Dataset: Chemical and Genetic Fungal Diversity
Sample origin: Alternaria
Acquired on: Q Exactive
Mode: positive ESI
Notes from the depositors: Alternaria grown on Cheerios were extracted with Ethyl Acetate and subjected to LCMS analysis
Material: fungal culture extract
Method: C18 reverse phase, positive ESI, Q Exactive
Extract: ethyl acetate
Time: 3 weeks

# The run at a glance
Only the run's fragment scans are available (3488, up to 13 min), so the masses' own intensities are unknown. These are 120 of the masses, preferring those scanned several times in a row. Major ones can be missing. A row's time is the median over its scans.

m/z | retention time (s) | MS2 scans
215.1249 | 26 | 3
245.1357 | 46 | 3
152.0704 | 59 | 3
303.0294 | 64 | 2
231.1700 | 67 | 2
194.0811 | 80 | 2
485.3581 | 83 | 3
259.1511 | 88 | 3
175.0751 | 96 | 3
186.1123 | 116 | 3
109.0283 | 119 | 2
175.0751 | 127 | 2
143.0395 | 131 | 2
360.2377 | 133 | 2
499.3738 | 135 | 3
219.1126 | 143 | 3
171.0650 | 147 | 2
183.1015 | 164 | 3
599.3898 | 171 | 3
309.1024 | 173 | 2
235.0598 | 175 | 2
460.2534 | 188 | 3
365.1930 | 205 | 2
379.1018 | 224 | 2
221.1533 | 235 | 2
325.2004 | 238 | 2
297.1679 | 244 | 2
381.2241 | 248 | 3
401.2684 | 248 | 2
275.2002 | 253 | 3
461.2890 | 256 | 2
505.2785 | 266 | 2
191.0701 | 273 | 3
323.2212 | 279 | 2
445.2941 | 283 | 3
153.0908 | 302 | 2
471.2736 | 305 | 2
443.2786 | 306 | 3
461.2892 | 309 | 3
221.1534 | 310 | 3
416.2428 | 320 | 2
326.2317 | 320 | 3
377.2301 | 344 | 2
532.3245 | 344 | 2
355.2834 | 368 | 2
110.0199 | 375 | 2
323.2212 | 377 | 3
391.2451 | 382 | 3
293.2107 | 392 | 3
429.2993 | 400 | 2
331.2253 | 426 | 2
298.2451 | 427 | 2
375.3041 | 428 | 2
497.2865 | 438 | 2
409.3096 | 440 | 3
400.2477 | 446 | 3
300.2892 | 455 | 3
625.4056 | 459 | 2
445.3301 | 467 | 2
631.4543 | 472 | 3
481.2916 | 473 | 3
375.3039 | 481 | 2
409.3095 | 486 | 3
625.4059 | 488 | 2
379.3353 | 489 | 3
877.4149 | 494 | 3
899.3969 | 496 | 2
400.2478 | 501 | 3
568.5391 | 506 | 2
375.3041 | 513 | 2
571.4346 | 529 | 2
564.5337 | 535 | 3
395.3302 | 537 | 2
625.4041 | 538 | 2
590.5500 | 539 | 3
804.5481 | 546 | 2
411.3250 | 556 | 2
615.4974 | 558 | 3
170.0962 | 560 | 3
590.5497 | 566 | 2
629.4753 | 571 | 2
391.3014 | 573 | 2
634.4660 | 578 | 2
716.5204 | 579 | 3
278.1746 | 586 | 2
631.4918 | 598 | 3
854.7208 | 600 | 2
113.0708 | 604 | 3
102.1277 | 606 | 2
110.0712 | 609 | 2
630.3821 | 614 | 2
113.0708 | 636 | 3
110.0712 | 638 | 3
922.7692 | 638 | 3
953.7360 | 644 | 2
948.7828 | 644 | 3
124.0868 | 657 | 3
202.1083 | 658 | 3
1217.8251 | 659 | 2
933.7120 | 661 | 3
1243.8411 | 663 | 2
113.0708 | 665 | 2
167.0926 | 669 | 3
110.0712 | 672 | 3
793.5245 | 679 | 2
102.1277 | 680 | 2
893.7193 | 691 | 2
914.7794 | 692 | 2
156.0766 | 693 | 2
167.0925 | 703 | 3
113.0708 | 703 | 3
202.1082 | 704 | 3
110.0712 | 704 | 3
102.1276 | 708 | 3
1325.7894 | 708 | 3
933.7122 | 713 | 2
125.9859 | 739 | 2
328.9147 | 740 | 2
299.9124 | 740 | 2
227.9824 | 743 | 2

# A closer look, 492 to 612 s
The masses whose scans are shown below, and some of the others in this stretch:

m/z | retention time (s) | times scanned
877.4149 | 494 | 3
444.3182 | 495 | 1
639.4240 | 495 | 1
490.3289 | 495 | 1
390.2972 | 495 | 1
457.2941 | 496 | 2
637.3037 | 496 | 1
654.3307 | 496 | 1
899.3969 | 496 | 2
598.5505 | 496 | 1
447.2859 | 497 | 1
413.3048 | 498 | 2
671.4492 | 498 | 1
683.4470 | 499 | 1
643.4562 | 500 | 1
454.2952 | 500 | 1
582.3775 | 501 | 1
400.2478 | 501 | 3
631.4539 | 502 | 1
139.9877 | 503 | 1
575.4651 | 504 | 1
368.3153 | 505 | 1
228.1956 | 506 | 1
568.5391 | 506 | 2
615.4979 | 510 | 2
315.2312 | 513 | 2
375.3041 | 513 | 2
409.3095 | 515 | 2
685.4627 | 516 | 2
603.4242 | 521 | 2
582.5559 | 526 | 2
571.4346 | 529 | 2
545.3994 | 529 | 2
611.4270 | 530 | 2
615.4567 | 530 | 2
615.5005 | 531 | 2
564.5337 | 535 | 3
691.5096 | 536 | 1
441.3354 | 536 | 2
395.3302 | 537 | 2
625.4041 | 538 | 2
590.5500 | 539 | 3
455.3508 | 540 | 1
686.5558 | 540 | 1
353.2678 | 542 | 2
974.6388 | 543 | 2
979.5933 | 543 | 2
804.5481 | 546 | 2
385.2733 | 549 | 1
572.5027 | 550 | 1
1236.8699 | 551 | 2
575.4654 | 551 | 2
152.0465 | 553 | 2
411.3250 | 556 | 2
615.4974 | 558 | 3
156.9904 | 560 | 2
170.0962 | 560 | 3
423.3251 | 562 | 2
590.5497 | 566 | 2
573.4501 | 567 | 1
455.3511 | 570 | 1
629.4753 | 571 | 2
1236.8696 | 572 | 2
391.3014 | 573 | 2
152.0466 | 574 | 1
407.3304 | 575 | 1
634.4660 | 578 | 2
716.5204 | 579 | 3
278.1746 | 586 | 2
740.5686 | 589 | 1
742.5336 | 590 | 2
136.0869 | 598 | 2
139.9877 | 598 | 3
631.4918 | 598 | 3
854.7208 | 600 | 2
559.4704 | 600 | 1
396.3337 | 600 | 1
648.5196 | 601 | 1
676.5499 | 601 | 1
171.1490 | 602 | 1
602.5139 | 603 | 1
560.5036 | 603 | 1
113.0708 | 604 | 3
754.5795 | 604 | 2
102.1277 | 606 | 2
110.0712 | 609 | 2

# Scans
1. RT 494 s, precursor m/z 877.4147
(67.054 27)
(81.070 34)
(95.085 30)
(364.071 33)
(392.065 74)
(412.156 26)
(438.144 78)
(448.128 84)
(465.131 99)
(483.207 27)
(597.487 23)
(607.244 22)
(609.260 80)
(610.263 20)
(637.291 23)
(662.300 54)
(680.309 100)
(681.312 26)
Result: By mass alone: 95.085 C7H11+, 81.070 C6H9+, 67.054 C5H7+. No formula scored well. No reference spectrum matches.

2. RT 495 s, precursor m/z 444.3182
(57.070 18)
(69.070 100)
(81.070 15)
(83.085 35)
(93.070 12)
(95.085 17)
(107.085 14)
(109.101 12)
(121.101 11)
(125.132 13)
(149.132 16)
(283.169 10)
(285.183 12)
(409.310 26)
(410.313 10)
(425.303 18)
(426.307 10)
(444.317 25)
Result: Tentative composition C28H43O4+. The selected precursor is its M+1 isotope peak.

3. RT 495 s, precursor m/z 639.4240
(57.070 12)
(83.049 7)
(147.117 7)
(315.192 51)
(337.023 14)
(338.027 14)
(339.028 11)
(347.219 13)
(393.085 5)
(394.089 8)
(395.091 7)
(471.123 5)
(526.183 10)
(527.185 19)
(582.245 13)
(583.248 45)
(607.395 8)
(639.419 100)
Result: Tentative composition C37H60NaO7+. A better scan would help confirm this.

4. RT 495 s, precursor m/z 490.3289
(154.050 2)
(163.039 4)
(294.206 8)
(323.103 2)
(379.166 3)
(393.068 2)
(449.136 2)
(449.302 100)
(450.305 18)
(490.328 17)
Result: Tentative composition C30H45NNaO3+. This ion alone may not settle the call.
Peak assignments:
  m/z 294.206 C17H28NO3+
  m/z 449.302 C28H42NaO3+ loss of C2H3N
  m/z 490.328 C30H45NNaO3+ (precursor)

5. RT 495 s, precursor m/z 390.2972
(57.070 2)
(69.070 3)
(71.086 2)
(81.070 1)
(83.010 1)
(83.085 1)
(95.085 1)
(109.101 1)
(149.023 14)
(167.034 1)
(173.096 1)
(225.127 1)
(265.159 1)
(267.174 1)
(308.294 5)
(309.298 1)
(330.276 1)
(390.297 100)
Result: Tentative composition C22H41NNaO3+.

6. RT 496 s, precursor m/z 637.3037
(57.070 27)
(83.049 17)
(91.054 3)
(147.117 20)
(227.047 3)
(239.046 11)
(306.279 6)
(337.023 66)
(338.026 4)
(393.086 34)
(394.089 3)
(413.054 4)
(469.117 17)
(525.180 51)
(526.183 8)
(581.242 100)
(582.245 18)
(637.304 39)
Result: Tentative composition C33H51O8P2+.
Peak assignments:
  m/z 57.070 C4H9+
  m/z 83.049 C5H7O+
  m/z 147.117 C11H15+
  m/z 239.046 C11H12O4P+
  m/z 337.023 C11H15O8P2+
  m/z 393.086 C15H23O8P2+
  m/z 469.117 C21H27O8P2+
  m/z 525.180 C25H35O8P2+
  m/z 581.242 C29H43O8P2+ loss of C4H8
  m/z 637.304 C33H51O8P2+ (precursor)
Ranked candidates for C33H50O8P2 [M+H]+:
  CC(C)(C)c1ccc(OP2(=O)OCC3(CO2)COP(=O)(Oc2ccc(C(C)(C)C)cc2C(C)(C)C)OC3)c(C(C)(C)C)c1, p=47%
  none of these, p=53%

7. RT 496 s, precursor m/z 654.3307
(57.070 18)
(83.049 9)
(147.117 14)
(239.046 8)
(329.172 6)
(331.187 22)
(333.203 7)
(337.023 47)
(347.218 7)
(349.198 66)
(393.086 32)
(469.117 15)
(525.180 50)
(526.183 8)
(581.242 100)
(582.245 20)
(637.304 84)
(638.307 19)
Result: Tentative composition C33H54NO8P2+.
Peak assignments:
  m/z 57.070 C4H9+
  m/z 83.049 C5H7O+
  m/z 147.117 C11H15+
  m/z 239.046 C11H12O4P+
  m/z 337.023 C11H15O8P2+
  m/z 393.086 C15H23O8P2+
  m/z 469.117 C21H27O8P2+
  m/z 525.180 C25H35O8P2+
  m/z 581.242 C29H43O8P2+ loss of C4H11N
  m/z 637.304 C33H51O8P2+ loss of NH3
Ranked candidates for C33H50O8P2 [M+NH4]+:
  CC(C)(C)c1ccc(OP2(=O)OCC3(CO2)COP(=O)(Oc2ccc(C(C)(C)C)cc2C(C)(C)C)OC3)c(C(C)(C)C)c1, p=43%
  none of these, p=57%

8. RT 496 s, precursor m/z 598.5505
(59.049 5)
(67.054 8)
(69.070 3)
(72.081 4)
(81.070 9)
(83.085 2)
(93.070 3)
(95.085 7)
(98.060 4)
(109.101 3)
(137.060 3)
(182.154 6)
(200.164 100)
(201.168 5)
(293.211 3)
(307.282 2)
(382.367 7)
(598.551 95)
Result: Tentative composition C35H72N3O4+.
Peak assignments:
  m/z 59.049 C3H7O+
  m/z 67.054 C5H7+
  m/z 81.070 C6H9+
  m/z 95.085 C7H11+
  m/z 182.154 C11H20NO+
  m/z 200.164 C11H22NO2+
  m/z 382.367 C24H48NO2+
  m/z 598.551 C35H72N3O4+ (precursor)

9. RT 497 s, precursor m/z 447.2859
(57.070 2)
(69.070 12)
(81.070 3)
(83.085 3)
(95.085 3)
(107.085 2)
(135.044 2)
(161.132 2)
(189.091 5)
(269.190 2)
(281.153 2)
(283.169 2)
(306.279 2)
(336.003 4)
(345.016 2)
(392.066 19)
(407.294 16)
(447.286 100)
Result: By mass alone: 161.132 C12H17+, 107.085 C8H11+, 95.085 C7H11+, 83.085 C6H11+, 81.070 C6H9+, 69.070 C5H9+, 57.070 C4H9+. No formula scored well. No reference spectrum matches.

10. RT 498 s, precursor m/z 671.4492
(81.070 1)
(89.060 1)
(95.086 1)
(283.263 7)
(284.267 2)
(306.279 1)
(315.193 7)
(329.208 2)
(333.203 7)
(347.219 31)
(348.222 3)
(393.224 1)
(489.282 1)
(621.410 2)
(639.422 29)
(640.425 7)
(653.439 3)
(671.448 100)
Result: Tentative composition C38H64NaO8+. A better scan would help confirm this.
Peak assignments:
  m/z 95.086 C7H11+
  m/z 283.263 C18H35O2+
  m/z 315.193 C18H28NaO3+
  m/z 329.208 C19H30NaO3+
  m/z 333.203 C18H30NaO4+
  m/z 347.219 C19H32NaO4+
  m/z 639.422 C37H60NaO7+ loss of CH4O
  m/z 653.439 C38H62NaO7+ loss of H2O
  m/z 671.448 C38H64NaO8+ (precursor)

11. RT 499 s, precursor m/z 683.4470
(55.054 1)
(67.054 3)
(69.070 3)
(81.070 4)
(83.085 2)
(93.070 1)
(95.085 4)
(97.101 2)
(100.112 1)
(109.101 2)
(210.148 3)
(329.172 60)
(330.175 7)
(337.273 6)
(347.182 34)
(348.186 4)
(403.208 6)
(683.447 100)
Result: By mass alone: 95.085 C7H11+, 81.070 C6H9+, 69.070 C5H9+. No formula scored well. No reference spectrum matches.

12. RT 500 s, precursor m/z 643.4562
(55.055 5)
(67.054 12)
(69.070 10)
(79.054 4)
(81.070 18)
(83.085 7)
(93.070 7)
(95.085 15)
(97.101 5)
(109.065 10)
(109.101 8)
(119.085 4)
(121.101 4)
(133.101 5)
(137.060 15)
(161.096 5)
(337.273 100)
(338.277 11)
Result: Ion formula C39H63O7+; adduct and structure open. A better scan would help confirm this.
Peak assignments:
  m/z 55.055 C4H7+
  m/z 67.054 C5H7+
  m/z 69.070 C5H9+
  m/z 81.070 C6H9+
  m/z 83.085 C6H11+
  m/z 93.070 C7H9+
  m/z 95.085 C7H11+
  m/z 97.101 C7H13+
  m/z 109.065 C7H9O+
  m/z 109.101 C8H13+
  m/z 119.085 C9H11+
  m/z 133.101 C10H13+
  m/z 137.060 C8H9O2+
  m/z 161.096 C11H13O+
  m/z 337.273 C21H37O3+

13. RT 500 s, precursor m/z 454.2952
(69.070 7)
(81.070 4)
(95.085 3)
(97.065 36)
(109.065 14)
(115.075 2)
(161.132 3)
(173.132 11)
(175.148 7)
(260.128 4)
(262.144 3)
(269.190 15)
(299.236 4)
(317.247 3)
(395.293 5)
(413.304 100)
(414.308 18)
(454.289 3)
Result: By mass alone: 173.132 C13H17+, 109.065 C7H9O+, 97.065 C6H9O+, 69.070 C5H9+. No formula scored well. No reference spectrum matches.

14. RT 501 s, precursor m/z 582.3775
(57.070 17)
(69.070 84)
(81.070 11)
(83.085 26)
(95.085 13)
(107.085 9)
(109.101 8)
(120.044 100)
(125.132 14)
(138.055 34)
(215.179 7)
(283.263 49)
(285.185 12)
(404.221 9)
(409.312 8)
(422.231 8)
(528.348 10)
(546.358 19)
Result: Formula candidates: C35H52NO6+ 0.85. Assuming C35H52NO6+: fragments: 546.358 C35H48NO4+, 528.348 C35H46NO3+, 422.231 C26H32NO4+, 285.185 C19H25O2+, 283.263 C18H35O2+, 215.179 C16H23+, 138.055 C7H8NO2+, 125.132 C9H17+, 120.044 C7H6NO+, 109.101 C8H13+, 107.085 C8H11+, 95.085 C7H11+, 83.085 C6H11+, 81.070 C6H9+, 69.070 C5H9+, 57.070 C4H9+. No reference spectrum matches.

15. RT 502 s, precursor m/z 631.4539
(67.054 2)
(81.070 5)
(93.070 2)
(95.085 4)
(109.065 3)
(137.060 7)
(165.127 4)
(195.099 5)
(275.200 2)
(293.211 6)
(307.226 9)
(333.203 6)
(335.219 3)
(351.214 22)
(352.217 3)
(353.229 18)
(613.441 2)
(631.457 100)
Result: Ion C36H64NaO7+, likely [M+Na]+ of C36H64O7; structure open. A better scan would help confirm this.
Peak assignments:
  m/z 67.054 C5H7+
  m/z 81.070 C6H9+
  m/z 93.070 C7H9+
  m/z 95.085 C7H11+
  m/z 109.065 C7H9O+
  m/z 137.060 C8H9O2+
  m/z 165.127 C11H17O+
  m/z 195.099 C9H16NaO3+
  m/z 275.200 C18H27O2+
  m/z 293.211 C18H29O3+
  m/z 307.226 C19H31O3+
  m/z 333.203 C18H30NaO4+
  m/z 335.219 C18H32NaO4+
  m/z 351.214 C18H32NaO5+
  m/z 353.229 C18H34NaO5+
  m/z 631.457 C36H64NaO7+ (precursor)

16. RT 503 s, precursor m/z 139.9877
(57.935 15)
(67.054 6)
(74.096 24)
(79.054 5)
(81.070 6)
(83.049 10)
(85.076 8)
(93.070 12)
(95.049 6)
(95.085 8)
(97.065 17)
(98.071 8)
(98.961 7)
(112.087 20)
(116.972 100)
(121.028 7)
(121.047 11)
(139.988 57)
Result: No formula scored well. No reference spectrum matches.

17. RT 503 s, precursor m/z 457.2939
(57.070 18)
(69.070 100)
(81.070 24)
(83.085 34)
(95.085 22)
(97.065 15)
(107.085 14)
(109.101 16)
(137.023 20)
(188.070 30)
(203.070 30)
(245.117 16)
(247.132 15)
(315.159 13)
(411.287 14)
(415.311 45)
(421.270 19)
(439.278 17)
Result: Ion C28H41O5+, likely [M+H]+ of C28H40O5; structure open.
Peak assignments:
  m/z 57.070 C4H9+
  m/z 69.070 C5H9+
  m/z 81.070 C6H9+
  m/z 83.085 C6H11+
  m/z 95.085 C7H11+
  m/z 97.065 C6H9O+
  m/z 107.085 C8H11+
  m/z 109.101 C8H13+
  m/z 137.023 C7H5O3+
  m/z 203.070 C12H11O3+
  m/z 245.117 C15H17O3+
  m/z 247.132 C15H19O3+
  m/z 315.159 C19H23O4+

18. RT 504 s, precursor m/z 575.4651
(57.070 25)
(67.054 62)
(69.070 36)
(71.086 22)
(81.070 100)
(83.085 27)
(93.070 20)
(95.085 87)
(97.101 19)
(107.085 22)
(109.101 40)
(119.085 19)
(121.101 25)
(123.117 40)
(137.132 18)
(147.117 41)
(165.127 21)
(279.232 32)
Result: Tentative composition C36H63O5+.
Peak assignments:
  m/z 57.070 C4H9+
  m/z 67.054 C5H7+
  m/z 69.070 C5H9+
  m/z 71.086 C5H11+
  m/z 81.070 C6H9+
  m/z 83.085 C6H11+
  m/z 93.070 C7H9+
  m/z 95.085 C7H11+
  m/z 97.101 C7H13+
  m/z 107.085 C8H11+
  m/z 109.101 C8H13+
  m/z 119.085 C9H11+
  m/z 123.117 C9H15+
  m/z 137.132 C10H17+
  m/z 147.117 C11H15+
  m/z 165.127 C11H17O+
  m/z 279.232 C18H31O2+

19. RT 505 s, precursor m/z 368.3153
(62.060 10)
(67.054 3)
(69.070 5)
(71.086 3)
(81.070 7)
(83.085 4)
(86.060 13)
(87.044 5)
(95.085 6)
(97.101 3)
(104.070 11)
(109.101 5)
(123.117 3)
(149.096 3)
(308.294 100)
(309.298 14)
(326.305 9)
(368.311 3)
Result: Tentatively the lipid FA 19:1 amide of beta-alanine (C22H41NO3, [M+H]+).
Peak assignments:
  m/z 62.060 C2H8NO+
  m/z 69.070 C5H9+
  m/z 81.070 C6H9+
  m/z 86.060 C4H8NO+
  m/z 87.044 C4H7O2+
  m/z 95.085 C7H11+
  m/z 104.070 C4H10NO2+
  m/z 109.101 C8H13+
  m/z 308.294 C20H38NO+ loss of C2H4O2
  m/z 326.305 C20H40NO2+ loss of C2H2O
  m/z 368.311 C22H42NO3+ (precursor)

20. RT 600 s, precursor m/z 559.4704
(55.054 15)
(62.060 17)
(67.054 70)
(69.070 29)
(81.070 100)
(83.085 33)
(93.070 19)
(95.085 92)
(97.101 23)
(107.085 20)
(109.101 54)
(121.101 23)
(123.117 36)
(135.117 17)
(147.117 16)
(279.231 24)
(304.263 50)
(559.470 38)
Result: Tentative composition C36H63O4+.
Peak assignments:
  m/z 55.054 C4H7+
  m/z 67.054 C5H7+
  m/z 69.070 C5H9+
  m/z 81.070 C6H9+
  m/z 83.085 C6H11+
  m/z 93.070 C7H9+
  m/z 95.085 C7H11+
  m/z 97.101 C7H13+
  m/z 107.085 C8H11+
  m/z 109.101 C8H13+
  m/z 123.117 C9H15+
  m/z 135.117 C10H15+
  m/z 147.117 C11H15+
  m/z 279.231 C18H31O2+
  m/z 559.470 C36H63O4+ (precursor)

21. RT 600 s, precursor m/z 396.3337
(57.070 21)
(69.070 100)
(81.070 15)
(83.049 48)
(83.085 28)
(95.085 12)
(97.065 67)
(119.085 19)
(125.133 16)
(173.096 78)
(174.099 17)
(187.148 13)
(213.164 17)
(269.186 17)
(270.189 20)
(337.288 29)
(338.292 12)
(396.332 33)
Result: By mass alone: 125.133 C9H17+, 119.085 C9H11+, 97.065 C6H9O+, 95.085 C7H11+, 83.085 C6H11+, 83.049 C5H7O+, 81.070 C6H9+, 69.070 C5H9+, 57.070 C4H9+. No formula scored well. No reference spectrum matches.

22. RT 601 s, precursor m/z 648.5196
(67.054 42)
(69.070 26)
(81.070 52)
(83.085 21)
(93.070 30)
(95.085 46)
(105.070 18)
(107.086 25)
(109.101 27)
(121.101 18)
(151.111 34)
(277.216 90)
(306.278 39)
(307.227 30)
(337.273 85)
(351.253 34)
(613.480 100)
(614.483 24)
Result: Tentative composition C39H70NO6+.
Peak assignments:
  m/z 67.054 C5H7+
  m/z 69.070 C5H9+
  m/z 81.070 C6H9+
  m/z 83.085 C6H11+
  m/z 93.070 C7H9+
  m/z 95.085 C7H11+
  m/z 105.070 C8H9+
  m/z 107.086 C8H11+
  m/z 109.101 C8H13+
  m/z 151.111 C10H15O+
  m/z 277.216 C18H29O2+
  m/z 306.278 C20H36NO+
  m/z 307.227 C19H31O3+
  m/z 337.273 C21H37O3+
  m/z 351.253 C21H35O4+
  m/z 613.480 C39H65O5+ loss of H2O + NH3

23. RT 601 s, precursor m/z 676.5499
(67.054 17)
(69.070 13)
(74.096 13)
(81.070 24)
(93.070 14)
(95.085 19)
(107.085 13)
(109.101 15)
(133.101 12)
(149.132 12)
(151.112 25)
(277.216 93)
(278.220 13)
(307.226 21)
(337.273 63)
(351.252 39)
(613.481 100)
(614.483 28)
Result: Formula candidates: C41H74NO6+ 0.76. Assuming C41H74NO6+: assigned product ions: 613.481 C39H65O5+, 351.252 C21H35O4+, 337.273 C21H37O3+, 307.226 C19H31O3+, 277.216 C18H29O2+, 151.112 C10H15O+, 149.132 C11H17+, 133.101 C10H13+, 109.101 C8H13+, 107.085 C8H11+, 95.085 C7H11+, 93.070 C7H9+, 81.070 C6H9+, 69.070 C5H9+, 67.054 C5H7+. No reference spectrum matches.

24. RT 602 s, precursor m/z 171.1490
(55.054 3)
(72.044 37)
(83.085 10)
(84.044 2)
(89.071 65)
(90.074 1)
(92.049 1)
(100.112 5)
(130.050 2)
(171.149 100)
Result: Ion C9H19N2O+, likely [M+H]+ of C9H18N2O; structure open.
Peak assignments:
  m/z 55.054 C4H7+
  m/z 72.044 C3H6NO+ loss of C6H13N
  m/z 83.085 C6H11+ loss of C3H8N2O
  m/z 89.071 C3H9N2O+ loss of C6H10
  m/z 100.112 C6H14N+ loss of C3H5NO
  m/z 171.149 C9H19N2O+ (precursor)
Ranked candidates for C9H18N2O [M+H]+:
  3-Cyclohexyl-1,1-dimethylurea, CN(C)C(=O)NC1CCCCC1, p=28%
  none of these, p=72%

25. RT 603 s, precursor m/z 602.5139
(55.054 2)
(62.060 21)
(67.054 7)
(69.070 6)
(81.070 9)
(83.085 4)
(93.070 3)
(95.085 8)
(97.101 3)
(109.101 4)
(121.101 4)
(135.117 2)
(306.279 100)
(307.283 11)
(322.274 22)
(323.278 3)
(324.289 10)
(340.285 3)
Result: Tentative composition C38H68NO4+.
Peak assignments:
  m/z 62.060 C2H8NO+
  m/z 67.054 C5H7+
  m/z 69.070 C5H9+
  m/z 81.070 C6H9+
  m/z 83.085 C6H11+
  m/z 95.085 C7H11+
  m/z 306.279 C20H36NO+
  m/z 322.274 C20H36NO2+
  m/z 324.289 C20H38NO2+

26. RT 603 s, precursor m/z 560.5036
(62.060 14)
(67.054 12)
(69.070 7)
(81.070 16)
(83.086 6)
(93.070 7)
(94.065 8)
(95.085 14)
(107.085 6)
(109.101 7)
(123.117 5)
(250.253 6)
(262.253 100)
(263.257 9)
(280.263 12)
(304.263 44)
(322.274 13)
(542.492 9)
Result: Ion C36H66NO3+, likely [M+H-H2O]+ of C36H67NO4; structure open.
Peak assignments:
  m/z 62.060 C2H8NO+
  m/z 67.054 C5H7+
  m/z 69.070 C5H9+
  m/z 81.070 C6H9+
  m/z 83.086 C6H11+
  m/z 93.070 C7H9+
  m/z 94.065 C6H8N+
  m/z 95.085 C7H11+
  m/z 107.085 C8H11+
  m/z 109.101 C8H13+
  m/z 123.117 C9H15+
  m/z 250.253 C17H32N+
  m/z 262.253 C18H32N+
  m/z 280.263 C18H34NO+
  m/z 304.263 C20H34NO+
  m/z 322.274 C20H36NO2+
  m/z 542.492 C36H64NO2+ loss of H2O

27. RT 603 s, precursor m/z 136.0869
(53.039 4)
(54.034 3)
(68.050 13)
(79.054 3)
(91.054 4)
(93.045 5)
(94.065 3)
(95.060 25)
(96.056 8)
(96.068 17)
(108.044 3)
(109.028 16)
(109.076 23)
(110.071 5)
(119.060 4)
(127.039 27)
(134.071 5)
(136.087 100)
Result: Ion formula C7H10N3+; adduct and structure open.
Peak assignments:
  m/z 53.039 C4H5+ loss of C3H5N3
  m/z 54.034 C3H4N+ loss of C4H6N2
  m/z 68.050 C4H6N+ loss of C3H4N2
  m/z 79.054 C6H7+ loss of CH3N3
  m/z 93.045 C5H5N2+ loss of C2H5N
  m/z 94.065 C6H8N+ loss of CH2N2
  m/z 95.060 C5H7N2+ loss of C2H3N
  m/z 96.056 C4H6N3+ loss of C3H4
  m/z 109.076 C6H9N2+ loss of HCN
  m/z 110.071 C5H8N3+ loss of C2H2
  m/z 119.060 C7H7N2+ loss of NH3
  m/z 136.087 C7H10N3+ (precursor)

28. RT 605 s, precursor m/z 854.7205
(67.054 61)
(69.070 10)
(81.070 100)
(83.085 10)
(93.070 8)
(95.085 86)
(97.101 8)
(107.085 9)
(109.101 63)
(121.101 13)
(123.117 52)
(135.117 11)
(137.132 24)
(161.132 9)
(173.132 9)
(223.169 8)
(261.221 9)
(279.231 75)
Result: Ion C54H96NO6+, likely [M+NH4]+ of C54H92O6; structure open. A better scan would help confirm this.
Peak assignments:
  m/z 67.054 C5H7+
  m/z 69.070 C5H9+
  m/z 81.070 C6H9+
  m/z 83.085 C6H11+
  m/z 93.070 C7H9+
  m/z 95.085 C7H11+
  m/z 97.101 C7H13+
  m/z 107.085 C8H11+
  m/z 109.101 C8H13+
  m/z 123.117 C9H15+
  m/z 135.117 C10H15+
  m/z 137.132 C10H17+
  m/z 161.132 C12H17+
  m/z 173.132 C13H17+
  m/z 223.169 C14H23O2+
  m/z 261.221 C18H29O+
  m/z 279.231 C18H31O2+

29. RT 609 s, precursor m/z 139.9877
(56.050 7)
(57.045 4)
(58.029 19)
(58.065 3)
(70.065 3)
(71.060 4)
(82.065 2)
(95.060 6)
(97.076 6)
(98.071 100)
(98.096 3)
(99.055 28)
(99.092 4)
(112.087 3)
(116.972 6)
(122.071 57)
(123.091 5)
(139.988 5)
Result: No formula scored well. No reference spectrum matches.

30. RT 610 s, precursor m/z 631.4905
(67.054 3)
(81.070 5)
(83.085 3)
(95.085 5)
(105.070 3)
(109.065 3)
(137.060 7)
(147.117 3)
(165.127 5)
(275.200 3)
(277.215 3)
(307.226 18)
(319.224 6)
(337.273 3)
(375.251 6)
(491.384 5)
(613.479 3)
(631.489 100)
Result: Tentative composition C37H68NaO6+.
Peak assignments:
  m/z 67.054 C5H7+
  m/z 81.070 C6H9+
  m/z 83.085 C6H11+
  m/z 95.085 C7H11+
  m/z 105.070 C8H9+
  m/z 109.065 C7H9O+
  m/z 137.060 C8H9O2+
  m/z 147.117 C11H15+
  m/z 165.127 C11H17O+
  m/z 275.200 C18H27O2+
  m/z 277.215 C18H29O2+
  m/z 307.226 C19H31O3+
  m/z 319.224 C18H32NaO3+
  m/z 337.273 C21H37O3+
  m/z 375.251 C21H36NaO4+
  m/z 613.479 C37H66NaO5+ loss of H2O
  m/z 631.489 C37H68NaO6+ (precursor)

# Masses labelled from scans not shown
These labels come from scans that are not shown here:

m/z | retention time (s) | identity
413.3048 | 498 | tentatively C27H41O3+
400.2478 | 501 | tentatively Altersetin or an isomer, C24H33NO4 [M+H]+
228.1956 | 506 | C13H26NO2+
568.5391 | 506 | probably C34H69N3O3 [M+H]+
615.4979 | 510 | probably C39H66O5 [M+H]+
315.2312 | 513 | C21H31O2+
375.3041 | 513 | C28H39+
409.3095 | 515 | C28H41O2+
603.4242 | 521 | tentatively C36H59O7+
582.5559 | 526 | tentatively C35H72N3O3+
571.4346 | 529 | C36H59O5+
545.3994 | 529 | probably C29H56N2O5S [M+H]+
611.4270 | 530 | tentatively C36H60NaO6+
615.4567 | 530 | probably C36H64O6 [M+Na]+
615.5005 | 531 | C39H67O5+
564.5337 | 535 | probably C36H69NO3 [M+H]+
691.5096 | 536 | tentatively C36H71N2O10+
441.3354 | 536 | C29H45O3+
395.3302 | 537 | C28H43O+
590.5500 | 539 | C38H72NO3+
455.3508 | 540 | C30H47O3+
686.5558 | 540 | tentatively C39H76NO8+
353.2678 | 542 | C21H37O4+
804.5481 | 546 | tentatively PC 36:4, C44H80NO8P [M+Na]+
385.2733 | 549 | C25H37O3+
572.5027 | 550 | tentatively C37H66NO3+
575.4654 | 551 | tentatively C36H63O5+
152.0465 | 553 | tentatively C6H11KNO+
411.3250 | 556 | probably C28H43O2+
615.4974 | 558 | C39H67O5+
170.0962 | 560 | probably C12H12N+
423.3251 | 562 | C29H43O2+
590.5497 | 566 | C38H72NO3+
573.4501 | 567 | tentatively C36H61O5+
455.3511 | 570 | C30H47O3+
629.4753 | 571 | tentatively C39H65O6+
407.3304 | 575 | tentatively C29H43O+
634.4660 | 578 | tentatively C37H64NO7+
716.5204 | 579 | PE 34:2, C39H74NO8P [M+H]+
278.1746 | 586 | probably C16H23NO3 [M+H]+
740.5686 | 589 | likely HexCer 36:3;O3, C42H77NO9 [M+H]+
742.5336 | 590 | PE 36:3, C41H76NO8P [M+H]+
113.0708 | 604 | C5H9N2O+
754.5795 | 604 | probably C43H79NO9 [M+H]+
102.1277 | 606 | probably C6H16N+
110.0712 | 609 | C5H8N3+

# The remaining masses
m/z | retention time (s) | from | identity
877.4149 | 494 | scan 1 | unknown
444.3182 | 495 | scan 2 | perhaps an isotope peak of C28H43O4+
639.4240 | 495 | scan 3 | tentatively C37H60NaO7+
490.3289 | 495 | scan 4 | tentatively C30H45NNaO3+
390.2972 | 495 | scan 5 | tentatively C22H41NNaO3+
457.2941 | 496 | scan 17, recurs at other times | probably C28H40O5 [M+H]+ (perhaps background, or a peak's tail)
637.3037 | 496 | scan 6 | tentatively C33H51O8P2+
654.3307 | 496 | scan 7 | tentatively C33H54NO8P2+
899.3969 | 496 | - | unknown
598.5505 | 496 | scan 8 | tentatively C35H72N3O4+
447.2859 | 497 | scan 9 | unknown
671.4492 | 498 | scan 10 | tentatively C38H64NaO8+
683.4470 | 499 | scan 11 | unknown
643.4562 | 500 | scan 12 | probably C39H63O7+
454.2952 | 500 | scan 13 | unknown
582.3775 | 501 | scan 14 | unknown
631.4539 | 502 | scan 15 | probably C36H64O7 [M+Na]+
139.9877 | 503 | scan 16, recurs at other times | unknown (perhaps background, or a peak's tail)
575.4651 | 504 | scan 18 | tentatively C36H63O5+
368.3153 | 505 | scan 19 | tentatively FA 19:1 amide of beta-alanine, C22H41NO3 [M+H]+
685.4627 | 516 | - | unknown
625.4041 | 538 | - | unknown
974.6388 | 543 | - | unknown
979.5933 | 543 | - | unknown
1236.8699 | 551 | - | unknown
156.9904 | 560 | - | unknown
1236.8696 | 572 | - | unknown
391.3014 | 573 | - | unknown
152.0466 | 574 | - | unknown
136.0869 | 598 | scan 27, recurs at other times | C7H10N3+ (perhaps background, or a peak's tail)
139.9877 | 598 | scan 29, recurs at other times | unknown (perhaps background, or a peak's tail)
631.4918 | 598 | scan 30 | tentatively C37H68NaO6+
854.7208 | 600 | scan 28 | probably C54H92O6 [M+NH4]+
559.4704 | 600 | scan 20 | tentatively C36H63O4+
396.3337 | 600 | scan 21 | unknown
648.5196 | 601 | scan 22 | tentatively C39H70NO6+
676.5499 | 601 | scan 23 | unknown
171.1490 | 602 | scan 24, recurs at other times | probably C9H18N2O [M+H]+ (perhaps background, or a peak's tail)
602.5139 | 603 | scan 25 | tentatively C38H68NO4+
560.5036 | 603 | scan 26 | probably C36H67NO4 [M+H-H2O]+